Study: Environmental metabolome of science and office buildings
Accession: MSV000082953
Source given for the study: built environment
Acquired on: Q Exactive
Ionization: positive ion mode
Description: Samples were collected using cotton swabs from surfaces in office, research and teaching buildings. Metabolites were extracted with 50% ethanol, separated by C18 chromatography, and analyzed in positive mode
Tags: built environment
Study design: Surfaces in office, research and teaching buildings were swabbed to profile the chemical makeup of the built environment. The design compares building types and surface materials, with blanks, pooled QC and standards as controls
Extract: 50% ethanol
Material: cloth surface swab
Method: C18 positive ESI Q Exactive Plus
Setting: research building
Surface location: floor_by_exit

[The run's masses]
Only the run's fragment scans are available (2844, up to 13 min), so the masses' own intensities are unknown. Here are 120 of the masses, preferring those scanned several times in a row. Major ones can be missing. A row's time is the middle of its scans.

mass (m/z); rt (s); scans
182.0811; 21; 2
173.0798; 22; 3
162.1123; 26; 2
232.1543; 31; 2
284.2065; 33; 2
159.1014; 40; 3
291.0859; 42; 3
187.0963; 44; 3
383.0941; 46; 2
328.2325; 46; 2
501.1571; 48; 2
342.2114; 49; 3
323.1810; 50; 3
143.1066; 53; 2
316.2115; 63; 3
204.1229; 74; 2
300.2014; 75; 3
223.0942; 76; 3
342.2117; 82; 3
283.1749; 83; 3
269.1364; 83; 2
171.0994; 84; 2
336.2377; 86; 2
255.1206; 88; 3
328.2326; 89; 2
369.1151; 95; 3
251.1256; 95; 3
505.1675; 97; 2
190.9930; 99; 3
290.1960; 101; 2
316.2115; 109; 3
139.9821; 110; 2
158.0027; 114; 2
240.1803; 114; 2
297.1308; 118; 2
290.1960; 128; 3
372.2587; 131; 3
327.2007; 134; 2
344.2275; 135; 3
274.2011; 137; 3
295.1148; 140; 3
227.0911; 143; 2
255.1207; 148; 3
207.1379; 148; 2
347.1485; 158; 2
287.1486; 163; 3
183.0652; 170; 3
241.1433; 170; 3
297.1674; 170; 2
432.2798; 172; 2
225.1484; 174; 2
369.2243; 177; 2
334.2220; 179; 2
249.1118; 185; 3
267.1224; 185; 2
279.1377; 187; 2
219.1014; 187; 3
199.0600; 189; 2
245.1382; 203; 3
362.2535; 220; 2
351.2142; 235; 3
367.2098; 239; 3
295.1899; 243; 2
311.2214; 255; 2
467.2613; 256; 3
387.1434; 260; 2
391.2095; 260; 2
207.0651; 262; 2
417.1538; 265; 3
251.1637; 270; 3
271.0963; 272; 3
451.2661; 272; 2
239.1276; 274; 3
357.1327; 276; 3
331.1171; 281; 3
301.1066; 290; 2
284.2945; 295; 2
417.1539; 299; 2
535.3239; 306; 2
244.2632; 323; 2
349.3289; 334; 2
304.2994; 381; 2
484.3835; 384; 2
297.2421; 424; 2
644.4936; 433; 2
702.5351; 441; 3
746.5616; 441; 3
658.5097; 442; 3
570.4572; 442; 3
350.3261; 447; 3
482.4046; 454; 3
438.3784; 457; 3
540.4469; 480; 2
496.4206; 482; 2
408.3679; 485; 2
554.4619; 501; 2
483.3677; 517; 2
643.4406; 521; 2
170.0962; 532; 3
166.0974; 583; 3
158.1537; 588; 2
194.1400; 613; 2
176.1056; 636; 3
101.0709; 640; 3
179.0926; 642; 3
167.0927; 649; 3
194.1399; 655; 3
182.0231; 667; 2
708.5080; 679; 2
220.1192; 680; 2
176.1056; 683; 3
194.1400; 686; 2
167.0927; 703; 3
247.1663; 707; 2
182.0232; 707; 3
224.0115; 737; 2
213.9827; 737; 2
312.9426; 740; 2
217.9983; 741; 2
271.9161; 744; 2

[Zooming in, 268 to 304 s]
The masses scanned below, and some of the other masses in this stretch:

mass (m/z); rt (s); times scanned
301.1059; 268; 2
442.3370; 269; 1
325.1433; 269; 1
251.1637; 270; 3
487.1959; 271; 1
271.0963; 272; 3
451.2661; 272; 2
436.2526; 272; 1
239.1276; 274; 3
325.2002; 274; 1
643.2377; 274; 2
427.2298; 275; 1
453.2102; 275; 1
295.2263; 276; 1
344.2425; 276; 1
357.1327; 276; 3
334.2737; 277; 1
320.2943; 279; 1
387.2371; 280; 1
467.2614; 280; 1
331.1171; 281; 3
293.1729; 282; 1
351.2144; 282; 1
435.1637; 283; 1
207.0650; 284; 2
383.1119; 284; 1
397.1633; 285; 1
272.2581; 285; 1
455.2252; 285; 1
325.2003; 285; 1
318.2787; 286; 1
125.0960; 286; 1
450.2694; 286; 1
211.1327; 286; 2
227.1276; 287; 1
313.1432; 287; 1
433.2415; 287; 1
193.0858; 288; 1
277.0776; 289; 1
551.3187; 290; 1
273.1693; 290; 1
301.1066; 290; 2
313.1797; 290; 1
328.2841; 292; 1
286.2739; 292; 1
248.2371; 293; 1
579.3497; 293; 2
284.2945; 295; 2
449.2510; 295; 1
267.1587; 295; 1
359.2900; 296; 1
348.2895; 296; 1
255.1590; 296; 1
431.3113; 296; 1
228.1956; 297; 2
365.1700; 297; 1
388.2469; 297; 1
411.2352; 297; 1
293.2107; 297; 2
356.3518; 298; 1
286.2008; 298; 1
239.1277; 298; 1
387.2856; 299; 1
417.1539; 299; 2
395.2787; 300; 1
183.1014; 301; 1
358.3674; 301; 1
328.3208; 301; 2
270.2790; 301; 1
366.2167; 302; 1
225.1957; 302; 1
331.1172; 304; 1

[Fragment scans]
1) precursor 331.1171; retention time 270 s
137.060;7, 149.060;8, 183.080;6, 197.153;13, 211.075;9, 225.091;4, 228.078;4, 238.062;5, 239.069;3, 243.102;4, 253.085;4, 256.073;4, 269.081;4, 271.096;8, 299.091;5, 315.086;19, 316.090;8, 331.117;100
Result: Likely formula C18H18O6 ([M+H]+, ion C18H19O6+). Estimated probability 0.91.
Annotated peaks: 331.117: precursor | 315.086: C17H15O6+ | 299.091: C17H15O5+ | 271.096: C16H15O4+ | 269.081: C16H13O4+ | 256.073: C15H12O4+• | 253.085: C16H13O3+ | 243.102: C15H15O3+ | 239.069: C15H11O3+ | 238.062: C15H10O3+• | 228.078: C14H12O3+• | 225.091: C15H13O2+ | 211.075: C14H11O2+ | 183.080: C13H11O+ | 149.060: C9H9O2+ | 137.060: C8H9O2+

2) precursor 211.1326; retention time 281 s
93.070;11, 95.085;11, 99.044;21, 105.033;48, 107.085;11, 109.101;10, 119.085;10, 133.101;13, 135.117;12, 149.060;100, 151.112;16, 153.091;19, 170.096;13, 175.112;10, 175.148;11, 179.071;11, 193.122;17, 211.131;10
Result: The ion is C12H19O3+. Estimated probability 1.00.
Annotated peaks: 211.131: precursor | 193.122: C12H17O2+ | 175.112: C12H15O+ | 153.091: C9H13O2+ | 151.112: C10H15O+ | 149.060: C9H9O2+ | 135.117: C10H15+ | 133.101: C10H13+ | 119.085: C9H11+ | 109.101: C8H13+ | 107.085: C8H11+ | 105.033: C7H5O+ | 99.044: C5H7O2+ | 95.085: C7H11+ | 93.070: C7H9+

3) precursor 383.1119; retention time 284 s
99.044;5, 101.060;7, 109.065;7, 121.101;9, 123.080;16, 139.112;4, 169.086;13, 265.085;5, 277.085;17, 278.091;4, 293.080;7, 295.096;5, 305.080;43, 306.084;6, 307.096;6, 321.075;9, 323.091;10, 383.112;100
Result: The ion is C21H19O7+. Estimated probability 1.00.
Annotated peaks: 383.112: precursor | 323.091: C19H15O5+ | 321.075: C19H13O5+ | 307.096: C19H15O4+ | 305.080: C19H13O4+ | 295.096: C18H15O4+ | 293.080: C18H13O4+ | 277.085: C18H13O3+ | 265.085: C17H13O3+ | 169.086: C9H13O3+ | 123.080: C8H11O+ | 121.101: C9H13+ | 109.065: C7H9O+ | 101.060: C5H9O2+ | 99.044: C5H7O2+

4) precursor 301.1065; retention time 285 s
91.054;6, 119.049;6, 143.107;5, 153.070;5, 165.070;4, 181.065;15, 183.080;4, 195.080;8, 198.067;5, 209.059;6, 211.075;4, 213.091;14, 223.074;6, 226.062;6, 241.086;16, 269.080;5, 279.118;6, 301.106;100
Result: Likely formula C17H16O5 ([M+H]+, ion C17H17O5+). Estimated probability 0.93.
Annotated peaks: 301.106: precursor | 269.080: C16H13O4+ | 241.086: C15H13O3+ | 226.062: C14H10O3+• | 223.074: C15H11O2+ | 213.091: C14H13O2+ | 211.075: C14H11O2+ | 209.059: C14H9O2+ | 198.067: C13H10O2+• | 195.080: C14H11O+ | 183.080: C13H11O+ | 181.065: C13H9O+ | 165.070: C13H9+ | 153.070: C12H9+ | 119.049: C8H7O+ | 91.054: C7H7+

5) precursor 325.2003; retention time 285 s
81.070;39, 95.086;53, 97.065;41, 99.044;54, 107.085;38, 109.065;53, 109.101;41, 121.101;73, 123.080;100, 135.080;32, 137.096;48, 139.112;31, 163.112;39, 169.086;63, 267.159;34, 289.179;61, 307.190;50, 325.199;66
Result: The ion is C18H29O5+. Estimated probability 0.99.
Annotated peaks: 325.199: precursor | 307.190: C18H27O4+ | 289.179: C18H25O3+ | 267.159: C15H23O4+ | 169.086: C9H13O3+ | 163.112: C11H15O+ | 139.112: C9H15O+ | 137.096: C9H13O+ | 135.080: C9H11O+ | 123.080: C8H11O+ | 121.101: C9H13+ | 109.101: C8H13+ | 109.065: C7H9O+ | 107.085: C8H11+ | 99.044: C5H7O2+ | 97.065: C6H9O+ | 95.086: C7H11+ | 81.070: C6H9+

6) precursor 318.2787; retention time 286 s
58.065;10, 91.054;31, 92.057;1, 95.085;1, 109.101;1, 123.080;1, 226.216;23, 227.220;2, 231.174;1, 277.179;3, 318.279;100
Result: The ion is C21H36NO+. Estimated probability 1.00.
Annotated peaks: 318.279: precursor | 226.216: C14H28NO+ | 91.054: C7H7+ | 58.065: C3H8N+

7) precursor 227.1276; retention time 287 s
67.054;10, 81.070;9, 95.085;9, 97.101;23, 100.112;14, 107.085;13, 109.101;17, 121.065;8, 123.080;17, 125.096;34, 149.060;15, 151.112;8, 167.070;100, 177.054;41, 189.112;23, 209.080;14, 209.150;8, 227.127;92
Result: The ion is C12H19O4+. Possibly formed in the source. Estimated probability 0.99.
Annotated peaks: 227.127: precursor | 189.112: C9H17O4+ | 167.070: C9H11O3+ | 151.112: C10H15O+ | 149.060: C9H9O2+ | 125.096: C8H13O+ | 123.080: C8H11O+ | 121.065: C8H9O+ | 109.101: C8H13+ | 107.085: C8H11+ | 97.101: C7H13+ | 95.085: C7H11+ | 81.070: C6H9+ | 67.054: C5H7+

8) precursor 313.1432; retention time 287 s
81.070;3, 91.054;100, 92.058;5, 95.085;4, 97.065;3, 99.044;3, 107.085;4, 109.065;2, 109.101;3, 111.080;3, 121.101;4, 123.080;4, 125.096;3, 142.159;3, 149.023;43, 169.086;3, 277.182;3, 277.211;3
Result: [M+H]+ of C19H20O4: Benzyl butyl phthalate, CCCCOC(=O)c1ccccc1C(=O)OCc1ccccc1, or an isomer much like it. Estimated probability 0.91.
Structure candidates for C19H20O4 [M+H]+, most likely first: 45% Benzyl butyl phthalate, CCCCOC(=O)c1ccccc1C(=O)OCc1ccccc1 | 55% other
Annotated peaks: 149.023: C8H5O3+ | 95.085: C7H11+ | 91.054: C7H7+

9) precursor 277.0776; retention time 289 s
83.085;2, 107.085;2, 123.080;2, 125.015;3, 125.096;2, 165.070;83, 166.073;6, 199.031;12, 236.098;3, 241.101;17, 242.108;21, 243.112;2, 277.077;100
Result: [M+H-H2O]+ of C19H15ClO; best candidate, uncertain: (2-Chlorophenyl)diphenylmethanol, OC(c1ccccc1)(c1ccccc1)c1ccccc1Cl. Estimated probability 0.68.
Structure candidates for C19H15ClO [M+H-H2O]+, most likely first: 68% (2-Chlorophenyl)diphenylmethanol, OC(c1ccccc1)(c1ccccc1)c1ccccc1Cl | 3% (4-chlorophenyl)-diphenylmethanol, OC(c1ccccc1)(c1ccccc1)c1ccc(Cl)cc1 | 29% other
Annotated peaks: 277.077: precursor | 242.108: C19H14+• | 241.101: C19H13+ | 199.031: C13H8Cl+ | 165.070: C13H9+

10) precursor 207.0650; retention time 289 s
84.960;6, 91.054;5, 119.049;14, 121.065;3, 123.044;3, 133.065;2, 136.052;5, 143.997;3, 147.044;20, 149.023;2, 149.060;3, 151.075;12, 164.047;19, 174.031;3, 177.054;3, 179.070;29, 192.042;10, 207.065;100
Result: Likely formula C11H10O4 ([M+H]+, ion C11H11O4+). Estimated probability 0.97.
Annotated peaks: 207.065: precursor | 192.042: C10H8O4+• | 179.070: C10H11O3+ | 177.054: C10H9O3+ | 164.047: C9H8O3+• | 151.075: C9H11O2+ | 149.060: C9H9O2+ | 149.023: C8H5O3+ | 147.044: C9H7O2+ | 136.052: C8H8O2+• | 133.065: C9H9O+ | 123.044: C7H7O2+ | 121.065: C8H9O+ | 119.049: C8H7O+ | 91.054: C7H7+

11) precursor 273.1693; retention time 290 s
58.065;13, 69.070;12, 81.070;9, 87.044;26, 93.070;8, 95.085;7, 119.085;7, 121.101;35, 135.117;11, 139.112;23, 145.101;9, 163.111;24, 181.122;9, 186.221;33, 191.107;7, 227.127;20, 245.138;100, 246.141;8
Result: Likely formula C14H24O5 ([M+H]+, ion C14H25O5+). Estimated probability 0.94.
Annotated peaks: 245.138: C12H21O5+ | 227.127: C12H19O4+ | 191.107: C12H15O2+ | 181.122: C11H17O2+ | 163.111: C11H15O+ | 145.101: C11H13+ | 139.112: C9H15O+ | 135.117: C10H15+ | 121.101: C9H13+ | 119.085: C9H11+ | 95.085: C7H11+ | 93.070: C7H9+ | 87.044: C4H7O2+ | 81.070: C6H9+ | 69.070: C5H9+

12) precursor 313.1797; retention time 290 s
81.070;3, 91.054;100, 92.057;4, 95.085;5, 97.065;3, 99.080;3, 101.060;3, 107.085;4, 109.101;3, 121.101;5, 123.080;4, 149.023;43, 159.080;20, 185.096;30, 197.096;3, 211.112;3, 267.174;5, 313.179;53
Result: The ion is C20H25O3+. Estimated probability 1.00.
Annotated peaks: 313.179: precursor | 267.174: C19H23O+ | 185.096: C13H13O+ | 159.080: C11H11O+ | 149.023: C8H5O3+ | 123.080: C8H11O+ | 121.101: C9H13+ | 107.085: C8H11+ | 95.085: C7H11+ | 91.054: C7H7+

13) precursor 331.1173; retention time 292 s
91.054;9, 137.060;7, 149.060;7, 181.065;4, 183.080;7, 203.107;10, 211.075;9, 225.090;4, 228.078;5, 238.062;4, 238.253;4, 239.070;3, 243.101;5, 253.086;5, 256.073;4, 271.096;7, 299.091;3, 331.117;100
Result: Likely formula C18H18O6 ([M+H]+, ion C18H19O6+). Estimated probability 0.88.
Annotated peaks: 331.117: precursor | 299.091: C17H15O5+ | 271.096: C16H15O4+ | 256.073: C15H12O4+• | 253.086: C16H13O3+ | 243.101: C15H15O3+ | 239.070: C15H11O3+ | 238.062: C15H10O3+• | 228.078: C14H12O3+• | 225.090: C15H13O2+ | 211.075: C14H11O2+ | 203.107: C13H15O2+ | 183.080: C13H11O+ | 181.065: C13H9O+ | 149.060: C9H9O2+ | 137.060: C8H9O2+ | 91.054: C7H7+

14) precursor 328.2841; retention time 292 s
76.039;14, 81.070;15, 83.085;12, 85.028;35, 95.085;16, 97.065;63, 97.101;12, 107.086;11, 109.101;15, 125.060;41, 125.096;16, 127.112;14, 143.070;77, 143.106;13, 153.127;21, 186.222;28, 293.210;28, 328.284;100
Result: The ion is C19H38NO3+. Estimated probability 0.96.
Annotated peaks: 328.284: precursor | 186.222: C12H28N+ | 153.127: C10H17O+ | 143.106: C8H15O2+ | 143.070: C7H11O3+ | 127.112: C8H15O+ | 125.096: C8H13O+ | 125.060: C7H9O2+ | 109.101: C8H13+ | 107.086: C8H11+ | 97.101: C7H13+ | 97.065: C6H9O+ | 95.085: C7H11+ | 85.028: C4H5O2+ | 83.085: C6H11+ | 81.070: C6H9+ | 76.039: C2H6NO2+

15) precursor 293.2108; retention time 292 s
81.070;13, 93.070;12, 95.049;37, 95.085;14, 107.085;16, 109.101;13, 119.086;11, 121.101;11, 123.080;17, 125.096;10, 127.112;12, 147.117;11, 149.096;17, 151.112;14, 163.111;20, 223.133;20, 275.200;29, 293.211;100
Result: The ion is C18H29O3+. Estimated probability 1.00.
Annotated peaks: 293.211: precursor | 275.200: C18H27O2+ | 223.133: C13H19O3+ | 163.111: C11H15O+ | 151.112: C10H15O+ | 149.096: C10H13O+ | 147.117: C11H15+ | 127.112: C8H15O+ | 125.096: C8H13O+ | 123.080: C8H11O+ | 121.101: C9H13+ | 119.086: C9H11+ | 109.101: C8H13+ | 107.085: C8H11+ | 95.085: C7H11+ | 95.049: C6H7O+ | 93.070: C7H9+ | 81.070: C6H9+

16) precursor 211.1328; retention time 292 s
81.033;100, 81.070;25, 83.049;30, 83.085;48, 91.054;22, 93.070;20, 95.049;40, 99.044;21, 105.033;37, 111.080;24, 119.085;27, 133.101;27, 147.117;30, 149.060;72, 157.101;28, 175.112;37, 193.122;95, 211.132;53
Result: The ion is C12H19O3+. Estimated probability 1.00.
Annotated peaks: 211.132: precursor | 193.122: C12H17O2+ | 175.112: C12H15O+ | 157.101: C12H13+ | 149.060: C9H9O2+ | 147.117: C11H15+ | 133.101: C10H13+ | 119.085: C9H11+ | 111.080: C7H11O+ | 105.033: C7H5O+ | 99.044: C5H7O2+ | 95.049: C6H7O+ | 93.070: C7H9+ | 91.054: C7H7+ | 83.085: C6H11+ | 83.049: C5H7O+ | 81.070: C6H9+ | 81.033: C5H5O+

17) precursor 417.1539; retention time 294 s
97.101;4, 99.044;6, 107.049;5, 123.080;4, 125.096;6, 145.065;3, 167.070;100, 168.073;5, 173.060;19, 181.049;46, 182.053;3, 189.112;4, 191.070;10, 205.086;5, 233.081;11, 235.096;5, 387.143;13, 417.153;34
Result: The ion is C22H25O8+. Estimated probability 1.00. Class: Furanoid lignans.
Annotated peaks: 417.153: precursor | 387.143: C21H23O7+ | 235.096: C13H15O4+ | 233.081: C13H13O4+ | 205.086: C12H13O3+ | 191.070: C11H11O3+ | 181.049: C9H9O4+ | 173.060: C11H9O2+ | 167.070: C9H11O3+ | 125.096: C8H13O+ | 107.049: C7H7O+ | 99.044: C5H7O2+ | 97.101: C7H13+

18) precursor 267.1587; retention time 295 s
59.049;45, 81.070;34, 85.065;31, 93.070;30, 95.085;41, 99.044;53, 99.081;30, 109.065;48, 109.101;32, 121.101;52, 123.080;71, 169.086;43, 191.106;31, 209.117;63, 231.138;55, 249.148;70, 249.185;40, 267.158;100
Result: The ion is C15H23O4+. Estimated probability 1.00.
Annotated peaks: 267.158: precursor | 249.148: C15H21O3+ | 231.138: C15H19O2+ | 209.117: C12H17O3+ | 191.106: C12H15O2+ | 169.086: C9H13O3+ | 123.080: C8H11O+ | 121.101: C9H13+ | 109.101: C8H13+ | 109.065: C7H9O+ | 99.081: C6H11O+ | 99.044: C5H7O2+ | 95.085: C7H11+ | 93.070: C7H9+ | 85.065: C5H9O+ | 81.070: C6H9+ | 59.049: C3H7O+

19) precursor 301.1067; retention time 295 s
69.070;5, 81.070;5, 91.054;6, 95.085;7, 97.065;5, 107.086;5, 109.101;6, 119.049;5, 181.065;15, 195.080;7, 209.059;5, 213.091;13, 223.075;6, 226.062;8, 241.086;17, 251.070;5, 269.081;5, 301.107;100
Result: Likely formula C17H16O5 ([M+H]+, ion C17H17O5+). Estimated probability 0.93.
Annotated peaks: 301.107: precursor | 269.081: C16H13O4+ | 251.070: C16H11O3+ | 241.086: C15H13O3+ | 226.062: C14H10O3+• | 223.075: C15H11O2+ | 213.091: C14H13O2+ | 209.059: C14H9O2+ | 195.080: C14H11O+ | 181.065: C13H9O+ | 119.049: C8H7O+ | 107.086: C8H11+ | 97.065: C6H9O+ | 95.085: C7H11+ | 91.054: C7H7+ | 81.070: C6H9+ | 69.070: C5H9+

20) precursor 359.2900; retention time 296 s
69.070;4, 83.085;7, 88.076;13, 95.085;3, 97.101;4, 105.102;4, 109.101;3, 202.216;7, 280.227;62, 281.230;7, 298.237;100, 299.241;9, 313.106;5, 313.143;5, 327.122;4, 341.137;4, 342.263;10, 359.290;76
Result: Likely formula C19H38N2O4 ([M+H]+, ion C19H39N2O4+). Estimated probability 0.95.
Annotated peaks: 359.290: precursor | 342.263: C19H36NO4+ | 298.237: C17H32NO3+ | 280.227: C17H30NO2+ | 202.216: C12H28NO+ | 88.076: C4H10NO+ | 83.085: C6H11+ | 69.070: C5H9+

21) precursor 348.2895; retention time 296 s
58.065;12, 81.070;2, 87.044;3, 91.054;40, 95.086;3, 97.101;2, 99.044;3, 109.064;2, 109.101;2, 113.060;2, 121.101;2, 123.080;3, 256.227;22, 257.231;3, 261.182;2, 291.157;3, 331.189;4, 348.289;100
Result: Likely formula C22H38NO2 ([M]+, ion C22H38NO2+). Estimated probability 0.94.
Structure candidates for C22H38NO2 [M]+, most likely first: 19% C[N+](C)(CCCCCCCCCCCCC(=O)O)Cc1ccccc1 (in silico) | 81% other
Annotated peaks: 348.289: precursor | 256.227: C15H30NO2+ | 123.080: C8H11O+ | 121.101: C9H13+ | 113.060: C6H9O2+ | 109.101: C8H13+ | 109.064: C7H9O+ | 99.044: C5H7O2+ | 97.101: C7H13+ | 95.086: C7H11+ | 91.054: C7H7+ | 87.044: C4H7O2+ | 81.070: C6H9+ | 58.065: C3H8N+

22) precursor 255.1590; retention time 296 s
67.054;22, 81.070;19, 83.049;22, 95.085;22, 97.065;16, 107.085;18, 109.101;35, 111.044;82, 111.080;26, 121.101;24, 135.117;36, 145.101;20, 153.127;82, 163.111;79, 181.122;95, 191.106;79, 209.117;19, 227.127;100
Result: The ion is C14H23O4+. Estimated probability 1.00.
Annotated peaks: 227.127: C12H19O4+ | 209.117: C12H17O3+ | 191.106: C12H15O2+ | 181.122: C11H17O2+ | 163.111: C11H15O+ | 153.127: C10H17O+ | 145.101: C11H13+ | 135.117: C10H15+ | 121.101: C9H13+ | 111.080: C7H11O+ | 111.044: C6H7O2+ | 109.101: C8H13+ | 107.085: C8H11+ | 97.065: C6H9O+ | 95.085: C7H11+ | 83.049: C5H7O+ | 81.070: C6H9+ | 67.054: C5H7+

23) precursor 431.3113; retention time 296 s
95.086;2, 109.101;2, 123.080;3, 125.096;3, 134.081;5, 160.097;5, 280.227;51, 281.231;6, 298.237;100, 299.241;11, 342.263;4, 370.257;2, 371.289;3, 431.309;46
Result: Likely formula C22H42N2O6 ([M+H]+, ion C22H43N2O6+). Estimated probability 0.97.
Structure candidates for C22H42N2O6 [M+H]+, most likely first: 9% O=C(O)CCCCCCCCCCCCCC(=O)NCCN(CCO)CCC(=O)O (in silico) | 7% CCCCCCCCCCC(CCC(=O)O)C(=O)NCCN(CCO)CCC(=O)O | 84% other
Annotated peaks: 431.309: precursor | 342.263: C19H36NO4+ | 298.237: C17H32NO3+ | 280.227: C17H30NO2+ | 160.097: C7H14NO3+ | 134.081: C5H12NO3+

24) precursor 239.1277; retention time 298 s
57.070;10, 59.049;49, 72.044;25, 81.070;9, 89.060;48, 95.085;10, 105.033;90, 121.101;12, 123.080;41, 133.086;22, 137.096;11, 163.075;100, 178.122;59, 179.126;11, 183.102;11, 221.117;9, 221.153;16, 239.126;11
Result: Likely formula C13H18O4 ([M+H]+, ion C13H19O4+). Estimated probability 0.92.
Annotated peaks: 239.126: precursor | 221.117: C13H17O3+ | 183.102: C10H15O3+ | 163.075: C10H11O2+ | 137.096: C9H13O+ | 133.086: C6H13O3+ | 123.080: C8H11O+ | 121.101: C9H13+ | 105.033: C7H5O+ | 95.085: C7H11+ | 89.060: C4H9O2+ | 81.070: C6H9+ | 59.049: C3H7O+ | 57.070: C4H9+

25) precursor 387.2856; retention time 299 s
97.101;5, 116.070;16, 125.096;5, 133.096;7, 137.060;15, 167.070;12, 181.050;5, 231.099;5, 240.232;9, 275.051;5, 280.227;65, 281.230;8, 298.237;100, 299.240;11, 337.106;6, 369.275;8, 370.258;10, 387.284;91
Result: Ion formula probably C20H39N2O5+. Estimated probability 0.78.
Annotated peaks: 387.284: precursor | 370.258: C20H36NO5+ | 369.275: C20H37N2O4+ | 298.237: C17H32NO3+ | 280.227: C17H30NO2+ | 240.232: C15H30NO+ | 181.050: C9H9O4+ | 167.070: C9H11O3+ | 137.060: C8H9O2+ | 133.096: C5H13N2O2+ | 125.096: C8H13O+ | 116.070: C5H10NO2+ | 97.101: C7H13+

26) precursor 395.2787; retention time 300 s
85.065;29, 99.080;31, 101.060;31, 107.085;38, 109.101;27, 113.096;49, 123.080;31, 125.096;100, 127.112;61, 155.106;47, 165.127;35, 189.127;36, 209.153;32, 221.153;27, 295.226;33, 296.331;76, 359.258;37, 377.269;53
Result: The ion is C23H39O5+. Estimated probability 0.98.
Annotated peaks: 377.269: C23H37O4+ | 359.258: C23H35O3+ | 295.226: C18H31O3+ | 221.153: C14H21O2+ | 209.153: C13H21O2+ | 189.127: C13H17O+ | 165.127: C11H17O+ | 155.106: C9H15O2+ | 127.112: C8H15O+ | 125.096: C8H13O+ | 123.080: C8H11O+ | 113.096: C7H13O+ | 109.101: C8H13+ | 107.085: C8H11+ | 101.060: C5H9O2+ | 99.080: C6H11O+ | 85.065: C5H9O+

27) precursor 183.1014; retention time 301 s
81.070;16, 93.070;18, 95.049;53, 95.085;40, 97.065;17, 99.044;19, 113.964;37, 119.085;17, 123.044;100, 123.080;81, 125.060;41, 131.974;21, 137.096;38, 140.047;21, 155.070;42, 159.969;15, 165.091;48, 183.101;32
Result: The ion is C10H15O3+. Estimated probability 1.00.
Annotated peaks: 183.101: precursor | 165.091: C10H13O2+ | 155.070: C8H11O3+ | 140.047: C7H8O3+• | 137.096: C9H13O+ | 125.060: C7H9O2+ | 123.080: C8H11O+ | 123.044: C7H7O2+ | 119.085: C9H11+ | 99.044: C5H7O2+ | 97.065: C6H9O+ | 95.085: C7H11+ | 95.049: C6H7O+ | 93.070: C7H9+ | 81.070: C6H9+

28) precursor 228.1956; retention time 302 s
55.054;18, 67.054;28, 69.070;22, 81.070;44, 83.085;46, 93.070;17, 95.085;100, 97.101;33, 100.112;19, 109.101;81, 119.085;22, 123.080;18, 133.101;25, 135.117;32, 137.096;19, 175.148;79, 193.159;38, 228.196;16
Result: The ion is C13H26NO2+. Estimated probability 1.00.
Annotated peaks: 228.196: precursor | 193.159: C13H21O+ | 175.148: C13H19+ | 135.117: C10H15+ | 133.101: C10H13+ | 123.080: C8H11O+ | 119.085: C9H11+ | 109.101: C8H13+ | 100.112: C6H14N+ | 97.101: C7H13+ | 95.085: C7H11+ | 93.070: C7H9+ | 83.085: C6H11+ | 81.070: C6H9+ | 69.070: C5H9+ | 67.054: C5H7+ | 55.054: C4H7+

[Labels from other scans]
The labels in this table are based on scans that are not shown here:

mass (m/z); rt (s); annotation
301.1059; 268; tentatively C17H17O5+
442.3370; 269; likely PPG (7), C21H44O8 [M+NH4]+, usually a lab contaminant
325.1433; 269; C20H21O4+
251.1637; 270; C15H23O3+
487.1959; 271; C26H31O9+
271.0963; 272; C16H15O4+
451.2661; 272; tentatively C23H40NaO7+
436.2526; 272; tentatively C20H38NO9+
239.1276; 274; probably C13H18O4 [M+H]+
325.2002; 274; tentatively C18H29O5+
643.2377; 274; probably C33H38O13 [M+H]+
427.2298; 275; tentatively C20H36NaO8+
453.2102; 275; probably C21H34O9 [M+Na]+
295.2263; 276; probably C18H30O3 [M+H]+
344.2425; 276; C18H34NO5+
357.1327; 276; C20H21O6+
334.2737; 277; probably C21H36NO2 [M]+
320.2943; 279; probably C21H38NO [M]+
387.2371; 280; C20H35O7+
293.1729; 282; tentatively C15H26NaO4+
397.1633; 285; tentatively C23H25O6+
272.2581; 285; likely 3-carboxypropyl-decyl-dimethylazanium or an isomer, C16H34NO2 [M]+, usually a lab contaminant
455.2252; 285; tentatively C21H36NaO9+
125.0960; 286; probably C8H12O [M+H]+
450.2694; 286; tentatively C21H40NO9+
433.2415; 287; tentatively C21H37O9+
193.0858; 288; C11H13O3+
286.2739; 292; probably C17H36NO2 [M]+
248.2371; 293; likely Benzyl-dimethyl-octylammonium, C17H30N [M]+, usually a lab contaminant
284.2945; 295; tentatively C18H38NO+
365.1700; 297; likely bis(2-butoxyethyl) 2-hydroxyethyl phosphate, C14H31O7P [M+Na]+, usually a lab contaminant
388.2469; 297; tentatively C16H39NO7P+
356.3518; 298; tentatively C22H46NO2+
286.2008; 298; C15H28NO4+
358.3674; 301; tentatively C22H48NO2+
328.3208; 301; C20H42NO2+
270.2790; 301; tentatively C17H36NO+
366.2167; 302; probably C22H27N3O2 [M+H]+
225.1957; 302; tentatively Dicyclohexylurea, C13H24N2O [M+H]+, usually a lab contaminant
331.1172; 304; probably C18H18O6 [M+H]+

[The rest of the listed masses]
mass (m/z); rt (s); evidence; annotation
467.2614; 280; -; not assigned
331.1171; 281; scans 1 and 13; probably C18H18O6 [M+H]+
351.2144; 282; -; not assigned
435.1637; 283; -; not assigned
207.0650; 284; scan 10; probably C11H10O4 [M+H]+
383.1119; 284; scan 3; C21H19O7+
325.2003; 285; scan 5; C18H29O5+
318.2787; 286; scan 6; C21H36NO+
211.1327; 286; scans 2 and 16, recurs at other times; C12H19O3+ (perhaps background, or a peak's tail)
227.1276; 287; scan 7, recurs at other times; C12H19O4+ (perhaps background, or a peak's tail)
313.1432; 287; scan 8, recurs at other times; Benzyl butyl phthalate or an isomer, C19H20O4 [M+H]+, usually a lab contaminant (perhaps background, or a peak's tail)
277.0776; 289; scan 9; tentatively (2-Chlorophenyl)diphenylmethanol, C19H15ClO [M+H-H2O]+
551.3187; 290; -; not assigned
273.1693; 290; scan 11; probably C14H24O5 [M+H]+
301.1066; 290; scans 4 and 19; probably C17H16O5 [M+H]+
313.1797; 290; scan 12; C20H25O3+
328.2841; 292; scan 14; C19H38NO3+
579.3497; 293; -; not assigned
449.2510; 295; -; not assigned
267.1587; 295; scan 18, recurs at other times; C15H23O4+ (perhaps background, or a peak's tail)
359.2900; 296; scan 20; probably C19H38N2O4 [M+H]+
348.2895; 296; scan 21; probably C22H38NO2 [M]+
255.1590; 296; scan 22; C14H23O4+
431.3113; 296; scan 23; probably C22H42N2O6 [M+H]+
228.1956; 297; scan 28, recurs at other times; C13H26NO2+ (perhaps background, or a peak's tail)
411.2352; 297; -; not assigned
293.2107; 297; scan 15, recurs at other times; C18H29O3+ (perhaps background, or a peak's tail)
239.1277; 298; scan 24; probably C13H18O4 [M+H]+
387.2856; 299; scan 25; tentatively C20H39N2O5+
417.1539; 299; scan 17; C22H25O8+
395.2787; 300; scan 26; C23H39O5+
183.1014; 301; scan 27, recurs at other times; C10H15O3+ (perhaps background, or a peak's tail)